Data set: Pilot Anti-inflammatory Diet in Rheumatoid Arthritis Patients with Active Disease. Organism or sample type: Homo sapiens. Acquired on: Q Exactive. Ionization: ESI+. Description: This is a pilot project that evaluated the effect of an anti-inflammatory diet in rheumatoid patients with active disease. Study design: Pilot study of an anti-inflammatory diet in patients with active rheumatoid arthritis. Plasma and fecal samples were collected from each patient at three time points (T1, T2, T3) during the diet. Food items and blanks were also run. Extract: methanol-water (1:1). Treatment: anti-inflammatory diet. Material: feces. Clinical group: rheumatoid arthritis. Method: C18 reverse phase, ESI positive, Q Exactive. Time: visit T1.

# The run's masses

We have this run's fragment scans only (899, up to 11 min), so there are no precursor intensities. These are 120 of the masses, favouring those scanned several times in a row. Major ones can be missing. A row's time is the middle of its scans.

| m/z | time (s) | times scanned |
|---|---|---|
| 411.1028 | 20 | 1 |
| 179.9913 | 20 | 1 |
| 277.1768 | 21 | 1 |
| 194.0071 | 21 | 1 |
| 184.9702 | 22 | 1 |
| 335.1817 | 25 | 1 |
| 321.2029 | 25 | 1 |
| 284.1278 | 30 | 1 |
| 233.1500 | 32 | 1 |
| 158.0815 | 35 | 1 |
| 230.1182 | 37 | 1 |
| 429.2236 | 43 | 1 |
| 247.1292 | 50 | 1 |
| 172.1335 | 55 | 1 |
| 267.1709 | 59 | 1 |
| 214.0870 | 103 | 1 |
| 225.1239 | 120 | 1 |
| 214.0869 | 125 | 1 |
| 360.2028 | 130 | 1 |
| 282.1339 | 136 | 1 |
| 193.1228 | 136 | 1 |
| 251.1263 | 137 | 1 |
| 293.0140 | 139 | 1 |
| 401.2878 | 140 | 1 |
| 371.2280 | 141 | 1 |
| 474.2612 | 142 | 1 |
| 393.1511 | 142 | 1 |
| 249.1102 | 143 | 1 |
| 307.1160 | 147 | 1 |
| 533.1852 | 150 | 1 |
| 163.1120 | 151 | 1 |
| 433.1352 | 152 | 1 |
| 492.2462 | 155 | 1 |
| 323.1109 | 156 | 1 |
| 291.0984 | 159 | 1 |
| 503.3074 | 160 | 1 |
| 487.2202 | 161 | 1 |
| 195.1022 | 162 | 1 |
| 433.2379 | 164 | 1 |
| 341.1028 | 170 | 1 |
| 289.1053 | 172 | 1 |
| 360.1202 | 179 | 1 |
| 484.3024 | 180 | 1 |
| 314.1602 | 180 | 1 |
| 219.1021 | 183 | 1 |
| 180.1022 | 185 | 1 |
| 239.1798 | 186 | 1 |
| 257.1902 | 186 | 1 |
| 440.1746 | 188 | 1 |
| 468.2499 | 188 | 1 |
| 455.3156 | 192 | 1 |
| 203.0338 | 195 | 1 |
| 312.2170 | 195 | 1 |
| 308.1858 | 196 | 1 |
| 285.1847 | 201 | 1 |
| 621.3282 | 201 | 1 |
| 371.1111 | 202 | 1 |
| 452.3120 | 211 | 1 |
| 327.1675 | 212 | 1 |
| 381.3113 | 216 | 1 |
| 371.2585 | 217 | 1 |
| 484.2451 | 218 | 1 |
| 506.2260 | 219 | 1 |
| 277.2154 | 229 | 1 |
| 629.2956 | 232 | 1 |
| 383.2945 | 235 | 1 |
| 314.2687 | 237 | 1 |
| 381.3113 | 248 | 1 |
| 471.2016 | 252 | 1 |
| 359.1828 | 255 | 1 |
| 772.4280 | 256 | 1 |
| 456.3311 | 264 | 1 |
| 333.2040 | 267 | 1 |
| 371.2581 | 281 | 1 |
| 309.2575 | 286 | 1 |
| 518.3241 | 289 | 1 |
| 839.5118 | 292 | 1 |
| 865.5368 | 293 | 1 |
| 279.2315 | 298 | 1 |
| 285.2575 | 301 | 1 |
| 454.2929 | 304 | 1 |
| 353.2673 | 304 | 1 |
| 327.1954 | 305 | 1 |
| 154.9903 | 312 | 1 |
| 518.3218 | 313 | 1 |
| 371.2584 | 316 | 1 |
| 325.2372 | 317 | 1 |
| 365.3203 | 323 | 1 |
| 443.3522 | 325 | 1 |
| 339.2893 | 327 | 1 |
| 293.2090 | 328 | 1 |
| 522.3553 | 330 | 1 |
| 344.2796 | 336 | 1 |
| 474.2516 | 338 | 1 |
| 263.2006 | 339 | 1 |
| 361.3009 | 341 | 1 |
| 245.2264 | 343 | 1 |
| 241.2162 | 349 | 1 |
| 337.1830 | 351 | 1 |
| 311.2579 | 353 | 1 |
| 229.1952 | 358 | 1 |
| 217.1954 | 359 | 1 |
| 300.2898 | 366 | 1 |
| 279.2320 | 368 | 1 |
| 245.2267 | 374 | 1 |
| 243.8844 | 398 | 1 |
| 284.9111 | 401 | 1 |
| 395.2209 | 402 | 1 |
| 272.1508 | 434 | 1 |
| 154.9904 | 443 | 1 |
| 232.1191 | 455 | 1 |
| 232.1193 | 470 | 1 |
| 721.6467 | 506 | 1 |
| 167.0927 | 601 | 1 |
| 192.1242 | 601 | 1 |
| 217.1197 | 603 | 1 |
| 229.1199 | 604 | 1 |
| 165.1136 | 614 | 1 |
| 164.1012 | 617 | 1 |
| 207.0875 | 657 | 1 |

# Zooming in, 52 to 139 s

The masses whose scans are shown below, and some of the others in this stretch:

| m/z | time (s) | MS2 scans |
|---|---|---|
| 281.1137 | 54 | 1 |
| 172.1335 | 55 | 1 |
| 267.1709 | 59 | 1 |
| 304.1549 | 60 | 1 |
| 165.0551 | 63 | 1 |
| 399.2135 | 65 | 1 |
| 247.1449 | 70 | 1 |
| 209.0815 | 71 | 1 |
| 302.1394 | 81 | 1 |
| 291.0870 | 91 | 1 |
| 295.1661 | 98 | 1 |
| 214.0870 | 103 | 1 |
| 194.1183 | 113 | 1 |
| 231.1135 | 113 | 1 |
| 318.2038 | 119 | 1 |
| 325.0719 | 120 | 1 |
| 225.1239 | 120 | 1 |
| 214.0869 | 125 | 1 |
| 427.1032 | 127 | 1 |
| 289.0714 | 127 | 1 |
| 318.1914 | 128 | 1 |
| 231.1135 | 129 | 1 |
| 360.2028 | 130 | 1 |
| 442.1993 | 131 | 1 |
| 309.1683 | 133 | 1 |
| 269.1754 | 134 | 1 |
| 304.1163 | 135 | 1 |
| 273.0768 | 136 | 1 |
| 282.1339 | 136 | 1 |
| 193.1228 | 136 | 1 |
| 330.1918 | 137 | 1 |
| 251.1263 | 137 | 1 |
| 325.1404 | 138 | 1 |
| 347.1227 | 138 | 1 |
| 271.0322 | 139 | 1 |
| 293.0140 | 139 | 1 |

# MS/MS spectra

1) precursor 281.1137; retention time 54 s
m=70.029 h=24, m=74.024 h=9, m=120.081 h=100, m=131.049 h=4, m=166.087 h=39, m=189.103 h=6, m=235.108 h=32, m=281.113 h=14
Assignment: Tentatively beta-aspartyl-phenylalanine, NC(CC(=O)NC(Cc1ccccc1)C(=O)O)C(=O)O (C13H16N2O5, [M+H]+).
Possible structures for C13H16N2O5 [M+H]+ (probability):
beta-aspartyl-phenylalanine, NC(CC(=O)NC(Cc1ccccc1)C(=O)O)C(=O)O (62%)
Asp-Phe, NC(CC(=O)O)C(=O)NC(Cc1ccccc1)C(=O)O (5%)
something else (33%)
Peak formulas, by exact mass:
70.029 = C3H4NO+
74.024 = C2H4NO2+
120.081 = C8H10N+
131.049 = C9H7O+
166.087 = C9H12NO2+
189.103 = C11H13N2O+
235.108 = C12H15N2O3+
281.113 = C13H17N2O5+ (precursor)

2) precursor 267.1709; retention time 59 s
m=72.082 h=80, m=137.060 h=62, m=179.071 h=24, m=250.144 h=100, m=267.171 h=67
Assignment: [M+H]+ of C14H22N2O3, probably COc1cc(CCC(=O)NCCCCN)ccc1O. Class: Phenols.
Possible structures for C14H22N2O3 [M+H]+ (probability):
COc1cc(CCC(=O)NCCCCN)ccc1O (77%)
something else (23%)
Peak formulas, by exact mass:
72.082 = C4H10N+ (piece *CCCCN)
137.060 = C8H9O2+ (piece *Cc1ccc(O)c(OC)c1)
179.071 = C10H11O3+ (piece *C(=O)CCc1ccc(O)c(OC)c1)
250.144 = C14H20NO3+
267.171 = C14H23N2O3+ (precursor)

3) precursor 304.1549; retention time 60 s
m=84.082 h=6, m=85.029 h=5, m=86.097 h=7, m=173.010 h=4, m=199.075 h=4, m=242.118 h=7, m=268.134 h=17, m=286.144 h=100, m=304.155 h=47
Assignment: C17H22NO4+; most likely C17H21NO4 as [M+H]+. No structure assigned.
Peak formulas, by exact mass:
84.082 = C5H10N+
85.029 = C4H5O2+
86.097 = C5H12N+
242.118 = C15H16NO2+
268.134 = C17H18NO2+
286.144 = C17H20NO3+
304.155 = C17H22NO4+ (precursor)

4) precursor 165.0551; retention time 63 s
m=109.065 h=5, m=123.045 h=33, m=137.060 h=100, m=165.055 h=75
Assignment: Ion formula C9H9O3+; adduct and structure open.
Peak formulas, by exact mass:
109.065 = C7H9O+
123.045 = C7H7O2+
137.060 = C8H9O2+
165.055 = C9H9O3+ (precursor)

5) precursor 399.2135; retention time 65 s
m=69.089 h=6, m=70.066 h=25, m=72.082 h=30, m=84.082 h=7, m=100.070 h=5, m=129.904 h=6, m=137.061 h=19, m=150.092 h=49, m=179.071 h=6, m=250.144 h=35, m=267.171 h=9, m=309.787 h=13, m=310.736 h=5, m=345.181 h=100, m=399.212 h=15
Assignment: Fragments with one fitting formula: 150.092 C9H12NO+, 137.061 C8H9O2+, 84.082 C5H10N+, 72.082 C4H10N+. Formula candidates: C19H31N2O7+ 0.20. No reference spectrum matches.

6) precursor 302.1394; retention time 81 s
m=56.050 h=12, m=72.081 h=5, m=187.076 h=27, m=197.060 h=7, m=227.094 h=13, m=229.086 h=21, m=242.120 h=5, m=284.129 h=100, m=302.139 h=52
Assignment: C17H20NO4+; most likely C17H19NO4 as [M+H]+. No structure assigned. Class: Phenanthrenes and derivatives.
Possible structures for C17H19NO4 [M+H]+ (probability):
Noroxycodone, COc1ccc2c3c1OC1C(=O)CCC4(O)C(C2)NCCC314 (42%)
Oxymorphone, CN1CCC23c4c5ccc(O)c4OC2C(=O)CCC3(O)C1C5 (9%)
COc1ccc2c3c1OC1C(=O)CCC4C(NCCC314)C2O (8%)
COc1ccc2c3c1OC1C(O)CCC4(O)C5N(C)C25CC314 (6%)
CC1CC(=O)C2Oc3c(O)ccc4c3C23CCNC(C4)C13O (5%)
something else (30%)
Peak formulas, by exact mass:
56.050 = C3H6N+
72.081 = C4H10N+
187.076 = C12H11O2+
197.060 = C13H9O2+
227.094 = C14H13NO2+•
229.086 = C14H13O3+
284.129 = C17H18NO3+
302.139 = C17H20NO4+ (precursor)

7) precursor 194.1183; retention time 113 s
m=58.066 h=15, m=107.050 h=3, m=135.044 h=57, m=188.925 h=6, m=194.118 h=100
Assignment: Tentatively (4-carboxyphenyl)methyl-trimethylazanium, C[N+](C)(C)Cc1ccc(C(=O)O)cc1 (C11H16NO2, [M]+).
Possible structures for C11H16NO2 [M]+ (probability):
(4-carboxyphenyl)methyl-trimethylazanium, C[N+](C)(C)Cc1ccc(C(=O)O)cc1 (57%)
(3-carboxyphenyl)methyl-trimethylazanium, C[N+](C)(C)Cc1cccc(C(=O)O)c1 (6%)
something else (37%)
Peak formulas, by exact mass:
58.066 = C3H8N+
107.050 = C7H7O+
135.044 = C8H7O2+
194.118 = C11H16NO2+ (precursor)

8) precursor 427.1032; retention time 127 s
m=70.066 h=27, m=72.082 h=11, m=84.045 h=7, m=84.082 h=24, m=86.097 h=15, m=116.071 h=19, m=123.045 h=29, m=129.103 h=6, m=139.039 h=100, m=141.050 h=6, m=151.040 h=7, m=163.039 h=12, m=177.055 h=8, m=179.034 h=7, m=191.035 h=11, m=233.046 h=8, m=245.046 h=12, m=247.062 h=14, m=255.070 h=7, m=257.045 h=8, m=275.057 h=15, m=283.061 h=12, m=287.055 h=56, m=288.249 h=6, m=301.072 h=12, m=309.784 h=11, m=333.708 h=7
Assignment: Fragments with one fitting formula: 139.039 C7H7O3+, 129.103 C6H13N2O+, 123.045 C7H7O2+, 116.071 C5H10NO2+, 86.097 C5H12N+, 84.082 C5H10N+, 72.082 C4H10N+, 70.066 C4H8N+. Formula: undetermined. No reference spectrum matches.

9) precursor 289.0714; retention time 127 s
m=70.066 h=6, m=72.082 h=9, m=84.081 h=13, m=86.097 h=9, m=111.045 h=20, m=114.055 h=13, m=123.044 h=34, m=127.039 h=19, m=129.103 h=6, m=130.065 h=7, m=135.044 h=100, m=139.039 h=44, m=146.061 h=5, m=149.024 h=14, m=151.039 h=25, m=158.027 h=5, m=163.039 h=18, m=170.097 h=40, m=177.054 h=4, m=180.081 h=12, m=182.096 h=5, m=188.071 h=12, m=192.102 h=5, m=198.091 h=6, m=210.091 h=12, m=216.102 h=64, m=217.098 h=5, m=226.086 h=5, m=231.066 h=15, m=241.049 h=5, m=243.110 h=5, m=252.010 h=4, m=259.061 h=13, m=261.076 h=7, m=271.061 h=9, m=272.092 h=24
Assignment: Precursor loses CH2O to 259.061. Fragments with one fitting formula: 139.039 C7H7O3+, 130.065 C9H8N+, 129.103 C6H13N2O+, 127.039 C6H7O3+, 123.044 C7H7O2+, 114.055 C5H8NO2+, 111.045 C6H7O2+, 86.097 C5H12N+, 84.081 C5H10N+, 72.082 C4H10N+, 70.066 C4H8N+. Formula candidates: C13H15ClN2NaO2+ 0.09. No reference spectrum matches.

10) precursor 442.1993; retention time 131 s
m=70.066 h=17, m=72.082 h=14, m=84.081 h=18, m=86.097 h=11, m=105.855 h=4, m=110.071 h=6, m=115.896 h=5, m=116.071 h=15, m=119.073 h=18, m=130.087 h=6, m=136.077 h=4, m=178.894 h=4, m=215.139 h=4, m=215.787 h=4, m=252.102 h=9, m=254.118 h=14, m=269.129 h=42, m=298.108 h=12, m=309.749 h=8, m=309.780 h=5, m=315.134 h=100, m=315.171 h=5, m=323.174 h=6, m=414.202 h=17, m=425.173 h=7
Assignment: C23H28N3O6+; most likely C23H27N3O6 as [M+H]+. No structure assigned.
Possible structures for C23H27N3O6 [M+H]+ (probability):
CC(C)C1NC(=O)C(N)Cc2ccc(O)c(c2)Oc2ccc(cc2)CC(C(=O)O)NC1=O (in silico) (17%)
something else (83%)
Peak formulas, by exact mass:
70.066 = C4H8N+
72.082 = C4H10N+
84.081 = C5H10N+
86.097 = C5H12N+
110.071 = C5H8N3+
116.071 = C5H10NO2+
119.073 = C8H9N+•
130.087 = C6H12NO2+
252.102 = C16H14NO2+
254.118 = C16H16NO2+
269.129 = C16H17N2O2+
298.108 = C17H16NO4+
315.134 = C17H19N2O4+
315.171 = C18H23N2O3+
414.202 = C22H28N3O5+
425.173 = C23H25N2O6+

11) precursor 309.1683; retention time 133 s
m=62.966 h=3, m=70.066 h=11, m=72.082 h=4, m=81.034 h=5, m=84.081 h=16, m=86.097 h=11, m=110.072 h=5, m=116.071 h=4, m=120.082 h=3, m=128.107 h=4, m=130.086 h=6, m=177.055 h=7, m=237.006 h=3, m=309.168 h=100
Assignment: Fragments with one fitting formula: 120.082 C8H10N+, 116.071 C5H10NO2+, 110.072 C5H8N3+, 86.097 C5H12N+, 84.081 C5H10N+, 81.034 C5H5O+, 72.082 C4H10N+, 70.066 C4H8N+. Formula: undetermined. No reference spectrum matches.

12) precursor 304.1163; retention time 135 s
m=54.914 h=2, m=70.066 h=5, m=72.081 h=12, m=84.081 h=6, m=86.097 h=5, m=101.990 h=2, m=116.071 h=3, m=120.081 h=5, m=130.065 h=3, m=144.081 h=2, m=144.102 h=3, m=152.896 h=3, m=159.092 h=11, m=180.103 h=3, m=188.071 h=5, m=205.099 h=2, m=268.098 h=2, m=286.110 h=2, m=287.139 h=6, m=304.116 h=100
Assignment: C14H19NNaO5+; most likely C14H19NO5 as [M+Na]+. No structure assigned. This ion alone may not settle the call.
Peak formulas, by exact mass:
70.066 = C4H8N+
72.081 = C4H10N+
84.081 = C5H10N+
86.097 = C5H12N+
116.071 = C5H10NO2+
120.081 = C8H10N+
130.065 = C9H8N+
144.081 = C10H10N+
144.102 = C7H14NO2+
180.103 = C10H14NO2+
188.071 = C11H10NO2+
304.116 = C14H19NNaO5+ (precursor)

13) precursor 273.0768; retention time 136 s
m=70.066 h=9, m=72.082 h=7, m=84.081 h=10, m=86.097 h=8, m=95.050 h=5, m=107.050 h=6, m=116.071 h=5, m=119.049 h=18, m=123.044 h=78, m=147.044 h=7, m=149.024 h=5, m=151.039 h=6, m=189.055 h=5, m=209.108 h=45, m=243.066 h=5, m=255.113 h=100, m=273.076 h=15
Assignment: Fragments with one fitting formula: 123.044 C7H7O2+, 107.050 C7H7O+, 95.050 C6H7O+, 86.097 C5H12N+, 84.081 C5H10N+, 72.082 C4H10N+, 70.066 C4H8N+. Formula: undetermined. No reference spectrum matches.

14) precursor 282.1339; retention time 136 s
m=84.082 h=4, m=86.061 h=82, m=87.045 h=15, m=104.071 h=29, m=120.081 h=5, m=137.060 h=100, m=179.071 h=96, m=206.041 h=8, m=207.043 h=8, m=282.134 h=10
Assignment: Appears at about the same time as scan 12, and the two masses fit one molecule, C14H19NO5, as [M+Na]+ there and [M+H]+ here. The ion is then C14H20NO5+.
Possible structures for C14H19NO5 [M+H]+ (probability):
COc1cc(CCC(=O)NCCCC(=O)O)ccc1O (48%)
something else (52%)
Peak formulas, by exact mass:
84.082 = C5H10N+
86.061 = C4H8NO+
87.045 = C4H7O2+
104.071 = C4H10NO2+
120.081 = C8H10N+
137.060 = C8H9O2+
179.071 = C10H11O3+
282.134 = C14H20NO5+ (precursor)

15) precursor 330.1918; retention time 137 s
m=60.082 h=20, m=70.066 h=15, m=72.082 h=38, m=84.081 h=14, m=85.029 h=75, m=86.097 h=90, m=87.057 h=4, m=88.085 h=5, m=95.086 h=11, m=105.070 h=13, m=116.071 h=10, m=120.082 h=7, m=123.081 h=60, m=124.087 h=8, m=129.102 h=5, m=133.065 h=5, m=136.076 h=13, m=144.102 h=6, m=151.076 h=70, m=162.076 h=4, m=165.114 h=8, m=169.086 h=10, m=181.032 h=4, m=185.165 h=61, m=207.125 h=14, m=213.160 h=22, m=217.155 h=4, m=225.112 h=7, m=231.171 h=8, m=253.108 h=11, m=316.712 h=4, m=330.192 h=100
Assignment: Level 3: CAR 9:2;O2 | C16H27NO6 | [M+H]+.
Peak formulas, by exact mass:
60.082 = C3H10N+
70.066 = C4H8N+
72.082 = C4H10N+
84.081 = C5H10N+
85.029 = C4H5O2+
86.097 = C5H12N+
95.086 = C7H11+
105.070 = C8H9+
116.071 = C5H10NO2+
120.082 = C8H10N+
123.081 = C8H11O+
133.065 = C9H9O+
136.076 = C8H10NO+
144.102 = C7H14NO2+
151.076 = C9H11O2+
165.114 = C7H17O4+
169.086 = C9H13O3+
225.112 = C12H17O4+
253.108 = C13H17O5+
330.192 = C16H28NO6+ (precursor)

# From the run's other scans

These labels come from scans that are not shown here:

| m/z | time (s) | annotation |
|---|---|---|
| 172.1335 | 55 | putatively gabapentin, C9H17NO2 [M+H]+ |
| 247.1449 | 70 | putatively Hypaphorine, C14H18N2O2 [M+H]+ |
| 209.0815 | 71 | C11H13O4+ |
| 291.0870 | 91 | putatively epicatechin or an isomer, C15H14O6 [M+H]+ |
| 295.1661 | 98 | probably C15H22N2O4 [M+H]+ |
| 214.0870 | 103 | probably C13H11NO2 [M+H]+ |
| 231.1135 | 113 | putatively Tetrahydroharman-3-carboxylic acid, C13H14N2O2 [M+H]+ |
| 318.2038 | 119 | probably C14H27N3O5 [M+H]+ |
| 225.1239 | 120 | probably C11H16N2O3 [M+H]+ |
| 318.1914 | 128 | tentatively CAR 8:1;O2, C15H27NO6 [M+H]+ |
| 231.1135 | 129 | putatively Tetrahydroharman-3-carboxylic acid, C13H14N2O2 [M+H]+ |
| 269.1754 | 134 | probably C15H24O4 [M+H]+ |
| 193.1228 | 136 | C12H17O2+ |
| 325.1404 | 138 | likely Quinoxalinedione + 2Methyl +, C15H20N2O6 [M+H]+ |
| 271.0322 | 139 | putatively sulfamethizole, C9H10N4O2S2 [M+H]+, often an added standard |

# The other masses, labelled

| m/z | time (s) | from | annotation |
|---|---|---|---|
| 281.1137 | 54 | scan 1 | tentatively beta-aspartyl-phenylalanine, C13H16N2O5 [M+H]+ |
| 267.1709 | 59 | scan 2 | likely COc1cc(CCC(=O)NCCCCN)ccc1O, C14H22N2O3 [M+H]+ |
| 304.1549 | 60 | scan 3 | probably C17H21NO4 [M+H]+ |
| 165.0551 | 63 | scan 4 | C9H9O3+ |
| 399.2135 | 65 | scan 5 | unknown |
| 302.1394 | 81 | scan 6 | probably C17H19NO4 [M+H]+ |
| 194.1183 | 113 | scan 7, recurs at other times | tentatively (4-carboxyphenyl)methyl-trimethylazanium, C11H16NO2 [M]+, usually a lab contaminant (perhaps background, or a peak's tail) |
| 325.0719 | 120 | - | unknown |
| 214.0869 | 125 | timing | probably [M+H-NH3]+ of the molecule that gives 231.1135 (putatively Tetrahydroharman-3-carboxylic acid) |
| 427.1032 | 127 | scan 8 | unknown |
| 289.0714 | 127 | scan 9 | unknown |
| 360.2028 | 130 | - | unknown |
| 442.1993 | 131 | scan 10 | probably C23H27N3O6 [M+H]+ |
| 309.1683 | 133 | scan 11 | unknown |
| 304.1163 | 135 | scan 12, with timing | probably [M+Na]+ of the molecule that gives 282.1339 (C14H19NO5) |
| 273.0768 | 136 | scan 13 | unknown |
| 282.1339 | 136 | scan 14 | probably C14H19NO5 [M+H]+ |
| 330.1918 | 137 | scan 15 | CAR 9:2;O2, C16H27NO6 [M+H]+ |
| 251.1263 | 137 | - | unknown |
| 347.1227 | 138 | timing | probably [M+Na]+ of the molecule that gives 325.1404 (likely Quinoxalinedione + 2Methyl +) |
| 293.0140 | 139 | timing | probably [M+Na]+ of the molecule that gives 271.0322 (putatively sulfamethizole), often an added standard |

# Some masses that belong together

- At 129 s, 2 masses probably come from one molecule, putatively Tetrahydroharman-3-carboxylic acid (C13H14N2O2): 231.1135 [M+H]+ and 214.0869 [M+H-NH3]+.
- At 136 s, 2 masses probably come from one molecule, C14H19NO5: 282.1339 [M+H]+ and 304.1163 [M+Na]+.
- At 138 s, 2 masses probably come from one molecule, likely Quinoxalinedione + 2Methyl + (C15H20N2O6): 325.1404 [M+H]+ and 347.1227 [M+Na]+.
- At 139 s, 2 masses probably come from one molecule, putatively sulfamethizole (C9H10N4O2S2), often an added standard: 271.0322 [M+H]+ and 293.0140 [M+Na]+.